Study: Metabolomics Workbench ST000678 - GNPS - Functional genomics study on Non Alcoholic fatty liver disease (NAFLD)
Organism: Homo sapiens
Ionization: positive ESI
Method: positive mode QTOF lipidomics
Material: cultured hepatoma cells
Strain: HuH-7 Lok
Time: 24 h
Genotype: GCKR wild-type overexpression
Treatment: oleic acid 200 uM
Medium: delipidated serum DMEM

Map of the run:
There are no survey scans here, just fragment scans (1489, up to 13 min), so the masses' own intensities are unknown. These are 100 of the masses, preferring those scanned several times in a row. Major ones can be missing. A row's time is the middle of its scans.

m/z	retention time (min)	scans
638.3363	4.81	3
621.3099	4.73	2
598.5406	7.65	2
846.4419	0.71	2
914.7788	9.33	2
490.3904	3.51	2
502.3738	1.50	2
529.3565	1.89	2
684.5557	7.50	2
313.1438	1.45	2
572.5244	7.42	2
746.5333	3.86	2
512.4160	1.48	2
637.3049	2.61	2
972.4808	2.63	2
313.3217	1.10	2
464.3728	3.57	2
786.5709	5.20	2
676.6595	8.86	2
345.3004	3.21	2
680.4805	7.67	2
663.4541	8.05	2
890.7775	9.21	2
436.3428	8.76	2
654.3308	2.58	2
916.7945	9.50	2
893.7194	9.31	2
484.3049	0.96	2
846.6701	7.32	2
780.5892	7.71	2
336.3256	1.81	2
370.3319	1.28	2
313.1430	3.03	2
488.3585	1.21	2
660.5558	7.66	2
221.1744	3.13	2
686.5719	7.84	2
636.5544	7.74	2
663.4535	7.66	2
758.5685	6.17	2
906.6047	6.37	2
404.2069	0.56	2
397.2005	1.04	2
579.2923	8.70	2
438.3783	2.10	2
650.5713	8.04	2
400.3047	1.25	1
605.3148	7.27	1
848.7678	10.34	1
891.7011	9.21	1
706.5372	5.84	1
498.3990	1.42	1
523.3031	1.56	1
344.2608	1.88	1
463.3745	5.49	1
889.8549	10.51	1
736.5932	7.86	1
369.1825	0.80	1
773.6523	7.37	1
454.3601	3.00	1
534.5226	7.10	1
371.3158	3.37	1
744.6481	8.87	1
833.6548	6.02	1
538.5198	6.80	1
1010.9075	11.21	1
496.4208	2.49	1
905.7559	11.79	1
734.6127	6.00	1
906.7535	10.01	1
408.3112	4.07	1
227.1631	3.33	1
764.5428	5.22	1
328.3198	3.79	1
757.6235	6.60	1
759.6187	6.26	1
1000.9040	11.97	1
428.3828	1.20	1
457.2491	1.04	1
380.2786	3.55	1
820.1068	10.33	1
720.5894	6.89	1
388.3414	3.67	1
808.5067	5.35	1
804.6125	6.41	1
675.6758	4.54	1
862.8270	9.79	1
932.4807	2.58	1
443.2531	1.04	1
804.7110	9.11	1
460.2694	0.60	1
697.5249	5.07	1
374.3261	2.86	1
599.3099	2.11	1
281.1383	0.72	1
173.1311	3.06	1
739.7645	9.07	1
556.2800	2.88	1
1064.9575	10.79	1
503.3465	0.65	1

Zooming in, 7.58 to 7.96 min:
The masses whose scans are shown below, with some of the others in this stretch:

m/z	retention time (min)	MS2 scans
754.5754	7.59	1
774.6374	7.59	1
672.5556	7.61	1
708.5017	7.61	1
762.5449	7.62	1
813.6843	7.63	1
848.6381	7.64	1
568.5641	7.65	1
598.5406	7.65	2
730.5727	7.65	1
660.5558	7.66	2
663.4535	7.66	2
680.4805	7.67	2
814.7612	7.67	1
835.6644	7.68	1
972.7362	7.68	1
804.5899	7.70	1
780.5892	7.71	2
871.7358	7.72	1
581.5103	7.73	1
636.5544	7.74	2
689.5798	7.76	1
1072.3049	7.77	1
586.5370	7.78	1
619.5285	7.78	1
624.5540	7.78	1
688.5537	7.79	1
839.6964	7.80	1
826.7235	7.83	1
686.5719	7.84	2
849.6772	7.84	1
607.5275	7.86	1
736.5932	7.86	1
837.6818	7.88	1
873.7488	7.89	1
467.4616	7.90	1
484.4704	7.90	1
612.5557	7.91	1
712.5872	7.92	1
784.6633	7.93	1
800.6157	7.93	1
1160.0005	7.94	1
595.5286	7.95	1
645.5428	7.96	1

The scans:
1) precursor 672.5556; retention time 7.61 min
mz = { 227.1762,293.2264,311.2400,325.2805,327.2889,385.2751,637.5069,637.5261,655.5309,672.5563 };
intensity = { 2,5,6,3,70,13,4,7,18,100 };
Ion formula probably C42H74NO5+.

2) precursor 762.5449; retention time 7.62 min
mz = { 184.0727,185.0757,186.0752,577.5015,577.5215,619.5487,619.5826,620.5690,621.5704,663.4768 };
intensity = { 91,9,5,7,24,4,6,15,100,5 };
[M+H]+ of PC O-36:7, C44H76NO7P (rule-based lipid annotation).

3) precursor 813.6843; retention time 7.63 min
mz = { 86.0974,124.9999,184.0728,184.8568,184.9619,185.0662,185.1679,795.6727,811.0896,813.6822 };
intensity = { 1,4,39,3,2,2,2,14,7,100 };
Lipid: SM 42:2;O2 (C47H93N2O6P, [M+H]+). Sum composition; the individual chains are not resolved.

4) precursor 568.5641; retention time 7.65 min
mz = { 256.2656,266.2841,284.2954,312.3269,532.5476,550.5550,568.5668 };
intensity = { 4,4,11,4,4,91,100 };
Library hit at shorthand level: Cer 36:0;O2 | C36H73NO3 | [M+H]+. Compound class: ceramide.

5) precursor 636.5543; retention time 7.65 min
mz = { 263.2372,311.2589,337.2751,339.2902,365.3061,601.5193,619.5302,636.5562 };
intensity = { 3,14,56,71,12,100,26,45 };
Fragments are those of a diacylglycerol. Mass fits DG 18:1_18:2, C39H70O5, as [M+NH4]+. Chain lengths come from the fragments; sn-positions and double-bond positions are open.

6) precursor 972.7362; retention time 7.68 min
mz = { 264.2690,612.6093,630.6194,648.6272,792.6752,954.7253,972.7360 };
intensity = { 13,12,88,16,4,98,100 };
Lipid Hex2Cer 18:1;O2/24:1 (C54H101NO13, [M+H]+), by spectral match. Double-bond positions are not determined.

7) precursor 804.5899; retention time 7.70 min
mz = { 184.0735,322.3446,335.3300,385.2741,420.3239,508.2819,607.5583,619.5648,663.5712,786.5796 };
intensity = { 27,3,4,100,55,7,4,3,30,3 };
Ion formula C47H83NO7P+; adduct and structure open. Likely class: Glycerophospholipids.

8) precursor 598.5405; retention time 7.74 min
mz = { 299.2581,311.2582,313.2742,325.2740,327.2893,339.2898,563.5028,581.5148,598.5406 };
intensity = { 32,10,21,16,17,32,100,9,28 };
Fragments are those of a diacylglycerol. Mass fits DG 33:1, C36H68O5, as [M+NH4]+. Sum composition; the individual chains are not resolved.

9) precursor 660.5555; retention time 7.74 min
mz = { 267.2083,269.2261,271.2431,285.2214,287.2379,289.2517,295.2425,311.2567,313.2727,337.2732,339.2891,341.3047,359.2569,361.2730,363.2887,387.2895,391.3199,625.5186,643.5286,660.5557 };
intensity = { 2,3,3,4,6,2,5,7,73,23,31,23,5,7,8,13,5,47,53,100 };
Lipid: DG 38:5 (C41H70O5, [M+NH4]+). Sum composition; the individual chains are not resolved.

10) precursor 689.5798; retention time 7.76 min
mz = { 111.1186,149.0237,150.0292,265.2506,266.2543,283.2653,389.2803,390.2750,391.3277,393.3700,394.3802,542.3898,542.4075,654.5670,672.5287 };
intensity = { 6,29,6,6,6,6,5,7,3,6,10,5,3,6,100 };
Ion formula probably C42H77N2O5+. This ion alone may not settle the call.

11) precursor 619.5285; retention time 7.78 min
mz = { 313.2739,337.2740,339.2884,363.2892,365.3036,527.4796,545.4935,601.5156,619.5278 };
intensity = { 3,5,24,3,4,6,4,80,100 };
Comes out with scan 5, and the two masses fit one molecule, C39H70O5, as [M+NH4]+ there and [M+H]+ here. The ion is then C39H71O5+.

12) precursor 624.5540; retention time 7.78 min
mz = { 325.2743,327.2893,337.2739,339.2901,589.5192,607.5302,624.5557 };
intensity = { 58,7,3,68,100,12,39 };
diacylglycerol; DG 17:1_18:1; C38H70O5; [M+NH4]+.

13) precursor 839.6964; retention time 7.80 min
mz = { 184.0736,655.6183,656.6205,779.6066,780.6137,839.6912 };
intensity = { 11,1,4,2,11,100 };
[M+H]+ of SM 44:3;O2, C49H95N2O6P (rule-based lipid annotation).

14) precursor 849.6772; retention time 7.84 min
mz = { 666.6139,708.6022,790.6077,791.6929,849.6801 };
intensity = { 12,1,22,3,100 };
Lipid SM 43:2;O2 (C48H95N2O6P, [M+Na]+); chains and positions are not fixed.

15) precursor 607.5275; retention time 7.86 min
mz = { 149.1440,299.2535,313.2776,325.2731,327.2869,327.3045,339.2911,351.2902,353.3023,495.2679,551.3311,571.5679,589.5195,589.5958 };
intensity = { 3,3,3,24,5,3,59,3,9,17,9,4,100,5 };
Appears at about the same time as scan 12, and together they fit one molecule, C38H70O5, as [M+NH4]+ there and [M+H]+ here. The ion is then C38H71O5+.

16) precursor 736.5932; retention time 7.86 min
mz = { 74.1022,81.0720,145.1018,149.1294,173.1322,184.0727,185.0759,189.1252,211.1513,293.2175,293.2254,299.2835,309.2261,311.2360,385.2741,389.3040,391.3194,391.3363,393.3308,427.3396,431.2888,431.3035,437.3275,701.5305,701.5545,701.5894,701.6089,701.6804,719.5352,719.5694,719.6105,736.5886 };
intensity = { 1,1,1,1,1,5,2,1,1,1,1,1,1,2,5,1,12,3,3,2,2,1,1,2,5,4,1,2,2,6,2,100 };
Neutral losses: NH3 to 719.5694, H2O + NH3 to 701.5545. Fragments with one fitting formula: 173.1322 C13H17+, 145.1018 C11H13+.

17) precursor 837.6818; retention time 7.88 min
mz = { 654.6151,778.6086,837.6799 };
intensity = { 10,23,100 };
Lipid SM 42:1;O2 (C47H95N2O6P, [M+Na]+); chains and positions are not fixed.

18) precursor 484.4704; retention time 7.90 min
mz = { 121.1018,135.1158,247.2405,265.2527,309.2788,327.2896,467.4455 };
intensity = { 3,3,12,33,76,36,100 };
Ion formula probably C30H62NO3+. This ion alone may not settle the call.

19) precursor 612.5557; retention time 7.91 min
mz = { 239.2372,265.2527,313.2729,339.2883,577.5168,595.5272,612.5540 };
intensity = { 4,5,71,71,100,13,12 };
Level 3: DG 16:0_18:1 | C37H70O5 | [M+NH4]+.

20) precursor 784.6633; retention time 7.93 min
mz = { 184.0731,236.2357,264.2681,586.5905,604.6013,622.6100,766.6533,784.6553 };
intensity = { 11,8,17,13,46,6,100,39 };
Likely formula C46H89NO8 ([M+H]+, ion C46H90NO8+).

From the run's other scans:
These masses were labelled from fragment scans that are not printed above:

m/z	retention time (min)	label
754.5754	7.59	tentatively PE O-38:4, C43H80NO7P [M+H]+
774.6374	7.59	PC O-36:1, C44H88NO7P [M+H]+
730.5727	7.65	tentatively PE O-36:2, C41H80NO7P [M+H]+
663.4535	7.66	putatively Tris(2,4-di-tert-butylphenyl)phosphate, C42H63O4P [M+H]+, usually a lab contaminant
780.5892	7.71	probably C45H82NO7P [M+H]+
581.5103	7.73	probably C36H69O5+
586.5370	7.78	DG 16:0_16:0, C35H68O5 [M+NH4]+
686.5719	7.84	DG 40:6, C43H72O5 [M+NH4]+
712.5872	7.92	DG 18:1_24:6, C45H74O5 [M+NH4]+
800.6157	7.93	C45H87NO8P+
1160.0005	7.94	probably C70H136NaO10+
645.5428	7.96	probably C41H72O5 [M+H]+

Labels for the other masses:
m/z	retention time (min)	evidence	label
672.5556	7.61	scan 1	tentatively C42H74NO5+
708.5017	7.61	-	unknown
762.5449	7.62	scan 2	PC O-36:7, C44H76NO7P [M+H]+
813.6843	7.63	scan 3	SM 42:2;O2, C47H93N2O6P [M+H]+
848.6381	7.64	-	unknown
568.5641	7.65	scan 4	putatively Cer 36:0;O2, C36H73NO3 [M+H]+
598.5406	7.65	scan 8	DG 33:1, C36H68O5 [M+NH4]+
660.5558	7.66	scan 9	DG 38:5, C41H70O5 [M+NH4]+
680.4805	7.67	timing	probably [M+NH4]+ of the molecule that gives 663.4535 (putatively Tris(2,4-di-tert-butylphenyl)phosphate), usually a lab contaminant
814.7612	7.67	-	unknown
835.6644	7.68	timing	probably [M+Na]+ of the molecule that gives 813.6843 (SM 42:2;O2)
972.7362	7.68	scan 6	putatively Hex2Cer 18:1;O2/24:1, C54H101NO13 [M+H]+
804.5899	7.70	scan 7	C47H83NO7P+
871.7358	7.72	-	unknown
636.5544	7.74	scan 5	DG 18:1_18:2, C39H70O5 [M+NH4]+
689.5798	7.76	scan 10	tentatively C42H77N2O5+
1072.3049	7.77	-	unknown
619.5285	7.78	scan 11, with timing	probably [M+H]+ of the molecule that gives 636.5544 (DG 18:1_18:2)
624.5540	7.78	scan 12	DG 17:1_18:1, C38H70O5 [M+NH4]+
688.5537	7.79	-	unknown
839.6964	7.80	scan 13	SM 44:3;O2, C49H95N2O6P [M+H]+
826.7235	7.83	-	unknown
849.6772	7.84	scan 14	SM 43:2;O2, C48H95N2O6P [M+Na]+
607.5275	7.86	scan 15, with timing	probably [M+H]+ of the molecule that gives 624.5540 (DG 17:1_18:1)
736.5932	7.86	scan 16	unknown
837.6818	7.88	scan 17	SM 42:1;O2, C47H95N2O6P [M+Na]+
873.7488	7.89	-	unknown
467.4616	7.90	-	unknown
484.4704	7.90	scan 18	tentatively C30H62NO3+
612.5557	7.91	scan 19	DG 16:0_18:1, C37H70O5 [M+NH4]+
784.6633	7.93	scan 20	probably C46H89NO8 [M+H]+
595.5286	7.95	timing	probably [M+H]+ of the molecule that gives 612.5557 (DG 16:0_18:1)

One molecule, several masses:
- At 7.63 min, 2 masses probably come from one molecule, SM 42:2;O2 (C47H93N2O6P): 813.6843 [M+H]+ and 835.6644 [M+Na]+.
- At 7.66 min, 2 masses probably come from one molecule, putatively Tris(2,4-di-tert-butylphenyl)phosphate (C42H63O4P), usually a lab contaminant: 663.4535 [M+H]+ and 680.4805 [M+NH4]+.
- At 7.74 min, 2 masses probably come from one molecule, DG 18:1_18:2 (C39H70O5): 636.5544 [M+NH4]+ and 619.5285 [M+H]+.
- At 7.78 min, 2 masses probably come from one molecule, DG 17:1_18:1 (C38H70O5): 624.5540 [M+NH4]+ and 607.5275 [M+H]+.
- At 7.91 min, 2 masses probably come from one molecule, DG 16:0_18:1 (C37H70O5): 612.5557 [M+NH4]+ and 595.5286 [M+H]+.